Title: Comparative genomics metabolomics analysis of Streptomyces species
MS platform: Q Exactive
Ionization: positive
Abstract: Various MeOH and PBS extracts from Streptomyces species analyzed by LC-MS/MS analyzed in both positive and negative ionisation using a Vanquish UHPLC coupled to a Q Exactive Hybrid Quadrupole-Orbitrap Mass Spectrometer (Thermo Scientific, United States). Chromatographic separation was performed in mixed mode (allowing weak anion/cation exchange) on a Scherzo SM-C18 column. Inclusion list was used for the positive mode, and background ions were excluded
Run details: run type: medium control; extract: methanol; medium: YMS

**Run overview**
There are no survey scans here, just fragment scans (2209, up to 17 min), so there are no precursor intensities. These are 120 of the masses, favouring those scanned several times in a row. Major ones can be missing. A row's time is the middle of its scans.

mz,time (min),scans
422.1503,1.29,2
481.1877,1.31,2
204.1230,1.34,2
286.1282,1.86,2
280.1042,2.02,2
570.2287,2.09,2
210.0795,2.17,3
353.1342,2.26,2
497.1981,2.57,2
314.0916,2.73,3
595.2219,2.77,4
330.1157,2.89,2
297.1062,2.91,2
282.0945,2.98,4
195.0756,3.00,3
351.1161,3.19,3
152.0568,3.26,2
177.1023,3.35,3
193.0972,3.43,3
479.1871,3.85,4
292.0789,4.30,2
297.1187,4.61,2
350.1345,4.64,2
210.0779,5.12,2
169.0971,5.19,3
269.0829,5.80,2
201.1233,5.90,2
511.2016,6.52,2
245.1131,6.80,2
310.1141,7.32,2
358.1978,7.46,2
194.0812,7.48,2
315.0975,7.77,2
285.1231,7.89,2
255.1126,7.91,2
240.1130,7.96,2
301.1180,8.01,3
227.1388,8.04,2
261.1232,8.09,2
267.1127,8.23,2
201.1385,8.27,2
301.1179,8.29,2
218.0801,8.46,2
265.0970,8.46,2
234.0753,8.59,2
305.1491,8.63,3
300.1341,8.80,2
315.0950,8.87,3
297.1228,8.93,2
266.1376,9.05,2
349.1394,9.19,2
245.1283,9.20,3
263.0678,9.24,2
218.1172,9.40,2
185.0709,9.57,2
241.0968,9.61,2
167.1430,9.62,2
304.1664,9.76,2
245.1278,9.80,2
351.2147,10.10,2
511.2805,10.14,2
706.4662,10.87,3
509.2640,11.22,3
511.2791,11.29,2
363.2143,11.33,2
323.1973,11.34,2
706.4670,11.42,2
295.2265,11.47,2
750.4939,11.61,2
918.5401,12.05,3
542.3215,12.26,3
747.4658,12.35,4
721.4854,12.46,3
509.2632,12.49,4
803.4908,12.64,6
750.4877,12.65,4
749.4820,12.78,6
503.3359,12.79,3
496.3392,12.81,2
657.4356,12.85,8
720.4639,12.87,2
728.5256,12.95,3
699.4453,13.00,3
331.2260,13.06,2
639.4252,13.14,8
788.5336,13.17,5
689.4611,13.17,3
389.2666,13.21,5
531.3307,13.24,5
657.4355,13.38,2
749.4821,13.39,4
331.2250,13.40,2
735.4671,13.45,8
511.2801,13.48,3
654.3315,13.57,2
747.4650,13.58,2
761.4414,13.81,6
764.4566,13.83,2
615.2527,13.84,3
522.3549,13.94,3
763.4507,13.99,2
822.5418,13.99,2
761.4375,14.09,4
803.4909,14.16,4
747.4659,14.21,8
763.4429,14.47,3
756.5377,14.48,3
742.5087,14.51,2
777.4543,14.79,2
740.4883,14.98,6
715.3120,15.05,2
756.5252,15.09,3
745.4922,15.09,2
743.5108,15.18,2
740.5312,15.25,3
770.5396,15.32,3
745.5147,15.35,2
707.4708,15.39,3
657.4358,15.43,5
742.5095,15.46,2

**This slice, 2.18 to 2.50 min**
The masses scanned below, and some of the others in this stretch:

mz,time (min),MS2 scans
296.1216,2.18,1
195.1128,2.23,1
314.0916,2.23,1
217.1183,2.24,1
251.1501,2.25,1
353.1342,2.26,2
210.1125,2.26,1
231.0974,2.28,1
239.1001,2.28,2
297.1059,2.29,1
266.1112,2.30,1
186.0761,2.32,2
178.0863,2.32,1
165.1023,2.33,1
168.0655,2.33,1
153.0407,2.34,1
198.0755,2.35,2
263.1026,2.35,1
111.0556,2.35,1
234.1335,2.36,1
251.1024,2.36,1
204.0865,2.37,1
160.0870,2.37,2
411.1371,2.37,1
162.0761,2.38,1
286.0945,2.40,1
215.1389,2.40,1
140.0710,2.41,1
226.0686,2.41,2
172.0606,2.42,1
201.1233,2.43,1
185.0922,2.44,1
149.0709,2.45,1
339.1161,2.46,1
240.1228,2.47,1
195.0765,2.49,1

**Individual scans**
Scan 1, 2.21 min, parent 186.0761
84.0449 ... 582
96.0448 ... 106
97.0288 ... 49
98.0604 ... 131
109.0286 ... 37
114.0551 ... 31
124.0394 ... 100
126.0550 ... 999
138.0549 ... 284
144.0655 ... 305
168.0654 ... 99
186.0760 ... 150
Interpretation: Composition C8H12NO4+; not identified further. (p = 1.00).
Annotated peaks:
  m/z 186.0760 C8H12NO4+ precursor
  m/z 168.0654 C8H10NO3+ (H2O lost)
  m/z 144.0655 C6H10NO3+ (C2H2O lost)
  m/z 138.0549 C7H8NO2+ (CH4O2 lost)
  m/z 126.0550 C6H8NO2+ (C2H4O2 lost)
  m/z 124.0394 C6H6NO2+ (C2H6O2 lost)
  m/z 98.0604 C5H8NO+ (C3H4O3 lost)
  m/z 97.0288 C5H5O2+ (C3H7NO2 lost)
  m/z 96.0448 C5H6NO+ (C3H6O3 lost)
  m/z 84.0449 C4H6NO+

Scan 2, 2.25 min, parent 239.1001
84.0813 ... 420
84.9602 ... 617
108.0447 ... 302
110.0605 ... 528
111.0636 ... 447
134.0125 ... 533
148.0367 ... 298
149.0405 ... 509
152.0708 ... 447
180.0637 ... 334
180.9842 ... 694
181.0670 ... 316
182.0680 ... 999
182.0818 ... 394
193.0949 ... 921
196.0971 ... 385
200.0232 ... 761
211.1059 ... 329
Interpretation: Best ion formula, uncertain: C9H16N2NaO4+. This scan alone may not settle the call.

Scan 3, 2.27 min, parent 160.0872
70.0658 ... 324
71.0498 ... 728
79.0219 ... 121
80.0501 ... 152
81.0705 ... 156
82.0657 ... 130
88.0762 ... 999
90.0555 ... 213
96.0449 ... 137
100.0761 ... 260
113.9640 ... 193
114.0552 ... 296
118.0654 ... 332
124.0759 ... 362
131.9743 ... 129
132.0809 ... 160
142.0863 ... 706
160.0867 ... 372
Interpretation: Low-mass fragments fit 132.0809 C9H10N+, 118.0654 C8H8N+, 81.0705 C6H9+, 80.0501 C5H6N+. No formula scored well. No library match.

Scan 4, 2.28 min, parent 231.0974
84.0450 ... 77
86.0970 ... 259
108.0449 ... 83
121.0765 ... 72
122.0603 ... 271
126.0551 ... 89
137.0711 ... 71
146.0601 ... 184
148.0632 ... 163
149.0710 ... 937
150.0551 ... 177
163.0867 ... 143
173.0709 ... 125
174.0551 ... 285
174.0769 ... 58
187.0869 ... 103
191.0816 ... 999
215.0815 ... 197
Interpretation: Composition C9H15N2O5+; not identified further. This scan alone may not settle the call.

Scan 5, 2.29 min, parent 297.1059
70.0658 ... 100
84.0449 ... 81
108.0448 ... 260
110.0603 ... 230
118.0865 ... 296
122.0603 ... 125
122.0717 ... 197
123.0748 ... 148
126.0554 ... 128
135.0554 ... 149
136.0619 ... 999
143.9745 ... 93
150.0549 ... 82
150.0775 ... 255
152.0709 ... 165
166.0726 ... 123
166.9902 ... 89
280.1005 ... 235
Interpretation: Low-mass fragments fit 166.0726 C6H8N5O+, 152.0709 C8H10NO2+, 150.0775 C6H8N5+, 136.0619 C5H6N5+, 126.0554 C6H8NO2+, 122.0717 C6H8N3+, 122.0603 C7H8NO+, 118.0865 C5H12NO2+, 110.0603 C6H8NO+, 108.0448 C6H6NO+, 84.0449 C4H6NO+. Possible markers: 136.0619 (protonated adenine). No formula scored well. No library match.

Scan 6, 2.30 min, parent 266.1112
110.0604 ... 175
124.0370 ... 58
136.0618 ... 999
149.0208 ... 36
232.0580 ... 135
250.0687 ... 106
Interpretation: Low-mass fragments fit 136.0618 C5H6N5+, 110.0604 C6H8NO+. Possible markers: 136.0618 (protonated adenine). No formula scored well. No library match.

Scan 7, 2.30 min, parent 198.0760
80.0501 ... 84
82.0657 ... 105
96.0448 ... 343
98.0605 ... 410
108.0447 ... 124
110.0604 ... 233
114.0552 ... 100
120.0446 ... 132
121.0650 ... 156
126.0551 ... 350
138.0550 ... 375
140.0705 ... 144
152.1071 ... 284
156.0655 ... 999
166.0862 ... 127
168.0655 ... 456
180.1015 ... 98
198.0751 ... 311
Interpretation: Composition C9H12NO4+; not identified further. (p = 1.00).
Annotated peaks:
  m/z 198.0751 C9H12NO4+ precursor
  m/z 168.0655 C8H10NO3+ (CH2O lost)
  m/z 156.0655 C7H10NO3+ (C2H2O lost)
  m/z 140.0705 C7H10NO2+ (C2H2O2 lost)
  m/z 138.0550 C7H8NO2+ (C2H4O2 lost)
  m/z 126.0551 C6H8NO2+ (C3H4O2 lost)
  m/z 121.0650 C8H9O+ (CH3NO3 lost)
  m/z 120.0446 C7H6NO+ (C2H6O3 lost)
  m/z 114.0552 C5H8NO2+ (C4H4O2 lost)
  m/z 110.0604 C6H8NO+ (C3H4O3 lost)
  m/z 108.0447 C6H6NO+ (C3H6O3 lost)
  m/z 98.0605 C5H8NO+
  m/z 96.0448 C5H6NO+
  m/z 82.0657 C5H8N+
  m/z 80.0501 C5H6N+

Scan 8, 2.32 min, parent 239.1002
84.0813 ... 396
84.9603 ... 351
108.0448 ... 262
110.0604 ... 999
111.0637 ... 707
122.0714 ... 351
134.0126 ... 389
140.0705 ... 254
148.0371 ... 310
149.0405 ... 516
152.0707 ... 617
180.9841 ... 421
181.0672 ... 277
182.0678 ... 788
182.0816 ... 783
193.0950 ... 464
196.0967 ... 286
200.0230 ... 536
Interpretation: Composition C9H16N2NaO4+; not identified further. Another ion of the same compound would help confirm this.

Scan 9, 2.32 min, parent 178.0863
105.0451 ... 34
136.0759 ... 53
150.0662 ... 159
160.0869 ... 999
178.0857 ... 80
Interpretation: Best ion formula, uncertain: C10H12NO2+. Another ion of the same compound would help confirm this. Some main peaks are unassigned, so the spectrum may be mixed.

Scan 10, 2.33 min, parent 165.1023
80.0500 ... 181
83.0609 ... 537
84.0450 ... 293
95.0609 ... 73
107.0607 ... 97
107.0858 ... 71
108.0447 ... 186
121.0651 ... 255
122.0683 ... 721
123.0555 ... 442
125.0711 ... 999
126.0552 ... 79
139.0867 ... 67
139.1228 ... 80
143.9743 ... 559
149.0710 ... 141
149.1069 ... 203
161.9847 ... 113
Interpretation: Composition C9H13N2O+; not identified further. (p = 0.98).
Annotated peaks:
  m/z 149.0710 C8H9N2O+ (CH4 lost)
  m/z 139.0867 C7H11N2O+ (C2H2 lost)
  m/z 125.0711 C6H9N2O+ (C3H4 lost)
  m/z 123.0555 C6H7N2O+ (C3H6 lost)
  m/z 121.0651 C8H9O+ (CH4N2 lost)
  m/z 108.0447 C6H6NO+ (C3H7N lost)
  m/z 107.0858 C8H11+ (CH2N2O lost)
  m/z 107.0607 C6H7N2+ (C3H6O lost)
  m/z 95.0609 C5H7N2+ (C4H6O lost)
  m/z 84.0450 C4H6NO+ (C5H7N lost)
  m/z 83.0609 C4H7N2+ (C5H6O lost)
  m/z 80.0500 C5H6N+ (C4H7NO lost)

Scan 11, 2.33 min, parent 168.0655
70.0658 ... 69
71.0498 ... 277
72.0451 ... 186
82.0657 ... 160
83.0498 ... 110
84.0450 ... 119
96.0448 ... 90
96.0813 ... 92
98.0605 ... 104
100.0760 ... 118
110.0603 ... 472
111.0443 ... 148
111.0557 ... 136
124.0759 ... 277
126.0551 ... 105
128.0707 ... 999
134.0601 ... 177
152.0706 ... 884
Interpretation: Composition C8H10NO3+; not identified further. (p = 1.00).
Annotated peaks:
  m/z 126.0551 C6H8NO2+ (C2H2O lost)
  m/z 124.0759 C7H10NO+ (CO2 lost)
  m/z 111.0443 C6H7O2+ (C2H3NO lost)
  m/z 110.0603 C6H8NO+ (C2H2O2 lost)
  m/z 98.0605 C5H8NO+ (C3H2O2 lost)
  m/z 96.0813 C6H10N+ (C2O3 lost)
  m/z 96.0448 C5H6NO+ (C3H4O2 lost)
  m/z 84.0450 C4H6NO+ (C4H4O2 lost)
  m/z 83.0498 C5H7O+ (C3H3NO2 lost)
  m/z 82.0657 C5H8N+ (C3H2O3 lost)
  m/z 72.0451 C3H6NO+ (C5H4O2 lost)
  m/z 71.0498 C4H7O+ (C4H3NO2 lost)
  m/z 70.0658 C4H8N+ (C4H2O3 lost)

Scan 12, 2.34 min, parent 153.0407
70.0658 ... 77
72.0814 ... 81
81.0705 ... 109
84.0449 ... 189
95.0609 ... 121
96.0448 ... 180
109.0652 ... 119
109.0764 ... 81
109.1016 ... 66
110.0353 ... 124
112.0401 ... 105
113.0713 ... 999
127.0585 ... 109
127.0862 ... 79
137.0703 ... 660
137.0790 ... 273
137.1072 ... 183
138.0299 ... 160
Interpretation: Best ion formula, uncertain: C5H5N4O2+. This scan alone may not settle the call. Some main peaks are unassigned, so the spectrum may be mixed.

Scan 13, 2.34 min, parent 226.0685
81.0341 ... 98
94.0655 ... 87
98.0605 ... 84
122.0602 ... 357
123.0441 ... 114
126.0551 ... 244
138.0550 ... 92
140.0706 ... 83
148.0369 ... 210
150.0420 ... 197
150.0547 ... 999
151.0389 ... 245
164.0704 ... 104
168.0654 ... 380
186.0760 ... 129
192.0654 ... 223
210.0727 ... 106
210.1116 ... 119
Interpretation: Best ion formula, uncertain: C8H13NNaO5+. Another ion of the same compound would help confirm this. (p = 0.89).
Annotated peaks:
  m/z 186.0760 C8H12NO4+ (HNaO lost)
  m/z 168.0654 C8H10NO3+
  m/z 151.0389 C8H7O3+
  m/z 150.0547 C8H8NO2+
  m/z 148.0369 C6H7NNaO2+ (C2H6O3 lost)
  m/z 140.0706 C7H10NO2+ (CH3NaO3 lost)
  m/z 138.0550 C7H8NO2+
  m/z 126.0551 C6H8NO2+
  m/z 123.0441 C7H7O2+
  m/z 122.0602 C7H8NO+
  m/z 98.0605 C5H8NO+
  m/z 94.0655 C6H8N+
  m/z 81.0341 C5H5O+

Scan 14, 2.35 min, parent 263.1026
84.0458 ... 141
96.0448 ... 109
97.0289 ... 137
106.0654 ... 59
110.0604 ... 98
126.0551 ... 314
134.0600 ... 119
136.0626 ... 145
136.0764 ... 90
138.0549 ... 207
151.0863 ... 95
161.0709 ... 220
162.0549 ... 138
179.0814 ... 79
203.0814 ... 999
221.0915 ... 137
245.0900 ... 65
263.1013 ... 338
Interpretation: Best ion formula, uncertain: C13H15N2O4+. (p = 0.90).
Annotated peaks:
  m/z 263.1013 C13H15N2O4+ precursor
  m/z 221.0915 C11H13N2O3+ (C2H2O lost)
  m/z 203.0814 C11H11N2O2+ (C2H4O2 lost)
  m/z 179.0814 C9H11N2O2+ (C4H4O2 lost)
  m/z 162.0549 C9H8NO2+
  m/z 161.0709 C9H9N2O+
  m/z 151.0863 C8H11N2O+
  m/z 138.0549 C7H8NO2+
  m/z 136.0764 C8H10NO+
  m/z 136.0626 C7H8N2O+•
  m/z 134.0600 C8H8NO+
  m/z 126.0551 C6H8NO2+
  m/z 110.0604 C6H8NO+
  m/z 106.0654 C7H8N+
  m/z 97.0289 C5H5O2+
  m/z 96.0448 C5H6NO+

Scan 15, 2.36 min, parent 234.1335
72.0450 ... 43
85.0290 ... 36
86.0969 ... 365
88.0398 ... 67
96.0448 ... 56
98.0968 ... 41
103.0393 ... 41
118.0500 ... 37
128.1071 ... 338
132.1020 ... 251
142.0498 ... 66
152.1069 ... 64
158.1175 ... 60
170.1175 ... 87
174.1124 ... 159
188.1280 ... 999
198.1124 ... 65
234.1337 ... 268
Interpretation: C10H20NO5+; most likely C10H19NO5 as [M+H]+. No structure assigned. (p = 0.97). Likely class: Carboxylic acids and derivatives.
Annotated peaks:
  m/z 234.1337 C10H20NO5+ precursor
  m/z 198.1124 C10H16NO3+ (2 H2O lost)
  m/z 188.1280 C9H18NO3+ (CH2O2 lost)
  m/z 174.1124 C8H16NO3+ (C2H4O2 lost)
  m/z 170.1175 C9H16NO2+ (CH2O2 + H2O lost)
  m/z 158.1175 C8H16NO2+ (C2H4O3 lost)
  m/z 152.1069 C9H14NO+
  m/z 132.1020 C6H14NO2+
  m/z 128.1071 C7H14NO+
  m/z 103.0393 C4H7O3+
  m/z 98.0968 C6H12N+
  m/z 96.0448 C5H6NO+
  m/z 88.0398 C3H6NO2+
  m/z 86.0969 C5H12N+
  m/z 72.0450 C3H6NO+
Possible structures for C10H19NO5 [M+H]+ (probability):
  CC(C)CC(NCC(O)CC(=O)O)C(=O)O (in silico) (0.16)
  CC(C)CC(NCCC(O)C(=O)O)C(=O)O (0.11)
  other (0.73)

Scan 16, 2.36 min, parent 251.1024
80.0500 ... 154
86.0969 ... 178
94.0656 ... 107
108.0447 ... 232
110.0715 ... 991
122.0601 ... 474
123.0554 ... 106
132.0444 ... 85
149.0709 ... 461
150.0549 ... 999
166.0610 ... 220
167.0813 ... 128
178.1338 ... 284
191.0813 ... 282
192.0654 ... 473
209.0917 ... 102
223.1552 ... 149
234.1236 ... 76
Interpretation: C12H15N2O4+; most likely C12H14N2O4 as [M+H]+. No structure assigned. (p = 0.74).
Annotated peaks:
  m/z 209.0917 C10H13N2O3+ (C2H2O lost)
  m/z 192.0654 C10H10NO3+ (C2H5NO lost)
  m/z 191.0813 C10H11N2O2+ (C2H4O2 lost)
  m/z 167.0813 C8H11N2O2+ (C4H4O2 lost)
  m/z 150.0549 C8H8NO2+
  m/z 149.0709 C8H9N2O+
  m/z 132.0444 C8H6NO+
  m/z 123.0554 C6H7N2O+
  m/z 122.0601 C7H8NO+
  m/z 108.0447 C6H6NO+
  m/z 94.0656 C6H8N+
  m/z 80.0500 C5H6N+

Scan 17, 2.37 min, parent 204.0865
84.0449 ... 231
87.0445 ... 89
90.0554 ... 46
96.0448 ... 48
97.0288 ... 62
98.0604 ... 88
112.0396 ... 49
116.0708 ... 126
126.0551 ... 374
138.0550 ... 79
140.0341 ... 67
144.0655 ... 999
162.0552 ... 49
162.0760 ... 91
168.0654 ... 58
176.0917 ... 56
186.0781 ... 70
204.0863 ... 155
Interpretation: Composition C8H14NO5+; not identified further. (p = 1.00).
Annotated peaks:
  m/z 204.0863 C8H14NO5+ precursor
  m/z 176.0917 C7H14NO4+ (CO lost)
  m/z 168.0654 C8H10NO3+ (2 H2O lost)
  m/z 162.0760 C6H12NO4+ (C2H2O lost)
  m/z 144.0655 C6H10NO3+ (C2H4O2 lost)
  m/z 140.0341 C6H6NO3+
  m/z 138.0550 C7H8NO2+
  m/z 126.0551 C6H8NO2+ (C2H6O3 lost)
  m/z 116.0708 C5H10NO2+ (C3H4O3 lost)
  m/z 112.0396 C5H6NO2+ (C3H8O3 lost)
  m/z 98.0604 C5H8NO+
  m/z 97.0288 C5H5O2+
  m/z 96.0448 C5H6NO+
  m/z 90.0554 C3H8NO2+
  m/z 87.0445 C4H7O2+
  m/z 84.0449 C4H6NO+

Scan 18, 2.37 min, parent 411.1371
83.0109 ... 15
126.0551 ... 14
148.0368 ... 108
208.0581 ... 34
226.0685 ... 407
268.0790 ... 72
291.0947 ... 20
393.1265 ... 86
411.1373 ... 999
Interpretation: Mass differences fit H2O to 393.1265. Formula candidates: C16H24N2NaO9+ 0.22. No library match.

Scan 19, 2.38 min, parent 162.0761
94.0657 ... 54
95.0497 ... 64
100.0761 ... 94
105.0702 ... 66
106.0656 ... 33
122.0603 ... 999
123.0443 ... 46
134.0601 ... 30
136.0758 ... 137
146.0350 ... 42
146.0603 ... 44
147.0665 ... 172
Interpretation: Composition C6H12NO4+; not identified further. This scan alone may not settle the call. Some main peaks are unassigned, so the spectrum may be mixed.

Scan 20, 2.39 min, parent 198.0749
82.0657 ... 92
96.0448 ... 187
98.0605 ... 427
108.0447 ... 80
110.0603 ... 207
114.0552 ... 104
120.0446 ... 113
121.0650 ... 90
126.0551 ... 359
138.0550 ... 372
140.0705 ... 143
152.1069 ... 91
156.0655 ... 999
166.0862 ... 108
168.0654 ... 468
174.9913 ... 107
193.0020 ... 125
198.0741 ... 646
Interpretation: Mass differences fit CH2O to 168.0654, C2H2O to 156.0655, C2H4O2 to 138.0550. Low-mass fragments fit 168.0654 C8H10NO3+, 156.0655 C7H10NO3+, 140.0705 C7H10NO2+, 138.0550 C7H8NO2+, 126.0551 C6H8NO2+, 121.0650 C8H9O+, 114.0552 C5H8NO2+, 110.0603 C6H8NO+, 108.0447 C6H6NO+, 98.0605 C5H8NO+, 96.0448 C5H6NO+, 82.0657 C5H8N+. No formula scored well. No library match.

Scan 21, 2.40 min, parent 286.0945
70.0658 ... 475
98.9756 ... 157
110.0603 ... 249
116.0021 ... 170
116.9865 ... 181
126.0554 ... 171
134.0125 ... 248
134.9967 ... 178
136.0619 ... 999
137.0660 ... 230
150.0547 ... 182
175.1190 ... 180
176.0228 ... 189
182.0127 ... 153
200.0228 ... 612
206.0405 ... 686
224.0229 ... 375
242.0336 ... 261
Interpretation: C10H13FN5O4+; most likely C10H12FN5O4 as [M+H]+. No structure assigned. This scan alone may not settle the call. (p = 0.88).
Annotated peaks:
  m/z 224.0229 C9H5FN2O4+•
  m/z 200.0228 C7H5FN2O4+•
  m/z 182.0127 C7H3FN2O3+•
  m/z 150.0547 C8H8NO2+
  m/z 136.0619 C5H6N5+
  m/z 116.9865 C3FNO3+•
  m/z 116.0021 C3HFN2O2+•
  m/z 110.0603 C6H8NO+
  m/z 70.0658 C4H8N+
Possible structures for C10H12FN5O4 [M+H]+ (probability):
  Nc1ncnc2c1ncn2C1OC(F)(CO)C(O)C1O (0.06)
  Nc1ncnc2c1ncn2C1OC(COF)C(O)C1O (0.05)
  Nc1ncnc2c1ncn2C1OC(CO)C(OF)C1O (0.04)
  Nc1ncnc2c1ncn2C1OC(C(O)F)C(O)C1O (0.04)
  other (0.81)

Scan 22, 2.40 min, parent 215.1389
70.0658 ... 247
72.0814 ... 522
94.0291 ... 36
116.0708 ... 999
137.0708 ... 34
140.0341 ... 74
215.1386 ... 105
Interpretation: Likely Valylproline, CC(C)C(N)C(=O)N1CCCC1C(=O)O or a close isomer (C10H18N2O3, [M+H]+). (p = 0.75). Likely class: Carboxylic acids and derivatives.
Annotated peaks:
  m/z 215.1386 C10H19N2O3+ precursor
  m/z 116.0708 C5H10NO2+ (C5H9NO lost)
  m/z 72.0814 C4H10N+
  m/z 70.0658 C4H8N+

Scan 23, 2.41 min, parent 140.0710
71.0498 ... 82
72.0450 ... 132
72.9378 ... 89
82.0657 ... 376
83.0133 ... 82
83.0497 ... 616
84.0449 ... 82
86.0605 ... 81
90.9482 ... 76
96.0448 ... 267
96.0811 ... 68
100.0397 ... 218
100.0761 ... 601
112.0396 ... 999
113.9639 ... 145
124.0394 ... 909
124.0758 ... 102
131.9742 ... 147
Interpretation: Composition C7H10NO2+; not identified further. (p = 0.99).
Annotated peaks:
  m/z 124.0394 C6H6NO2+ (CH4 lost)
  m/z 112.0396 C5H6NO2+ (C2H4 lost)
  m/z 100.0397 C4H6NO2+ (C3H4 lost)
  m/z 96.0811 C6H10N+ (CO2 lost)
  m/z 96.0448 C5H6NO+ (C2H4O lost)
  m/z 86.0605 C4H8NO+ (C3H2O lost)
  m/z 84.0449 C4H6NO+ (C3H4O lost)
  m/z 83.0497 C5H7O+ (C2H3NO lost)
  m/z 83.0133 C4H3O2+ (C3H7N lost)
  m/z 82.0657 C5H8N+ (C2H2O2 lost)
  m/z 72.0450 C3H6NO+ (C4H4O lost)
  m/z 71.0498 C4H7O+ (C3H3NO lost)

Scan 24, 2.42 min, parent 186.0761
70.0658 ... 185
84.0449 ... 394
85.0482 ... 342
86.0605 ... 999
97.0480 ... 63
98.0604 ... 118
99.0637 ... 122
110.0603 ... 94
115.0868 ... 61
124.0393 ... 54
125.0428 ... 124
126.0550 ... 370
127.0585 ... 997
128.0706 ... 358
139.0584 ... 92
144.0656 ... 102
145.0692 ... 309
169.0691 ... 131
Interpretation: C8H12NO4+; most likely C8H11NO4 as [M+H]+. No structure assigned. (p = 0.89).
Annotated peaks:
  m/z 144.0656 C6H10NO3+ (C2H2O lost)
  m/z 128.0706 C6H10NO2+ (C2H2O2 lost)
  m/z 126.0550 C6H8NO2+ (C2H4O2 lost)
  m/z 124.0393 C6H6NO2+ (C2H6O2 lost)
  m/z 110.0603 C6H8NO+ (C2H4O3 lost)
  m/z 98.0604 C5H8NO+ (C3H4O3 lost)
  m/z 86.0605 C4H8NO+
  m/z 84.0449 C4H6NO+
  m/z 70.0658 C4H8N+

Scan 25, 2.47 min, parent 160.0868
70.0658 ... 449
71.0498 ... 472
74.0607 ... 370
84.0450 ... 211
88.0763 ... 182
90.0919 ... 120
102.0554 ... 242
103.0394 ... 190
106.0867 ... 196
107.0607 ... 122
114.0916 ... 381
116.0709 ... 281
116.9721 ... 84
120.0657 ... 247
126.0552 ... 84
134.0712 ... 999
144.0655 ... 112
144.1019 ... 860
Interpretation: Best ion formula, uncertain: C9H10N3+. Some main peaks are unassigned, so the spectrum may be mixed.

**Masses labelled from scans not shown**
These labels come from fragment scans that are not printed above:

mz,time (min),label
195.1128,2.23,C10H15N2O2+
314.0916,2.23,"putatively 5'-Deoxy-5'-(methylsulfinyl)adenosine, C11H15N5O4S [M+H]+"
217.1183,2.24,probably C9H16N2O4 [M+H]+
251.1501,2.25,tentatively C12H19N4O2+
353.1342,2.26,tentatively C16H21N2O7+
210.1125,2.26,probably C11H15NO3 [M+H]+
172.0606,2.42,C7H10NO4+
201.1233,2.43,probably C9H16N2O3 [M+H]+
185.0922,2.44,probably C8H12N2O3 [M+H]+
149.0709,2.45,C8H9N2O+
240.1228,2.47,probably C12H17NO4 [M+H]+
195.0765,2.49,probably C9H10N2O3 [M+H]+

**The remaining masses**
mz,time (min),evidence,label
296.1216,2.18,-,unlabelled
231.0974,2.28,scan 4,probably C9H15N2O5+
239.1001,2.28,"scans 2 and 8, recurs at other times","tentatively C9H16N2NaO4+ (perhaps background, or a peak's tail)"
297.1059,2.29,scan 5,unlabelled
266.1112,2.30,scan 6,unlabelled
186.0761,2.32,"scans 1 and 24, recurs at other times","probably C8H11NO4 [M+H]+ (perhaps background, or a peak's tail)"
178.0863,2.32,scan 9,tentatively C10H12NO2+ (the spectrum may be mixed)
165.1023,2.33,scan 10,C9H13N2O+
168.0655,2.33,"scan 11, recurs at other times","C8H10NO3+ (perhaps background, or a peak's tail)"
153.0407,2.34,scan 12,tentatively C5H5N4O2+ (the spectrum may be mixed)
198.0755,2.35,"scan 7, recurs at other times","C9H12NO4+ (perhaps background, or a peak's tail)"
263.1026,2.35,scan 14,tentatively C13H15N2O4+
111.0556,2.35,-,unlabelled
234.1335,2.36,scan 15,probably C10H19NO5 [M+H]+
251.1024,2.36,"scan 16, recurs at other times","probably C12H14N2O4 [M+H]+ (perhaps background, or a peak's tail)"
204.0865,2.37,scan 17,C8H14NO5+
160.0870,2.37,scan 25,tentatively C9H10N3+ (the spectrum may be mixed)
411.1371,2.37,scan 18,unlabelled
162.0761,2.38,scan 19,probably C6H12NO4+ (the spectrum may be mixed)
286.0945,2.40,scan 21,probably C10H12FN5O4 [M+H]+
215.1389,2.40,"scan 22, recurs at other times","likely Valylproline or an isomer, C10H18N2O3 [M+H]+ (perhaps background, or a peak's tail)"
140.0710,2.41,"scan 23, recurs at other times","C7H10NO2+ (perhaps background, or a peak's tail)"
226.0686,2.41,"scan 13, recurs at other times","tentatively C8H13NNaO5+ (perhaps background, or a peak's tail)"
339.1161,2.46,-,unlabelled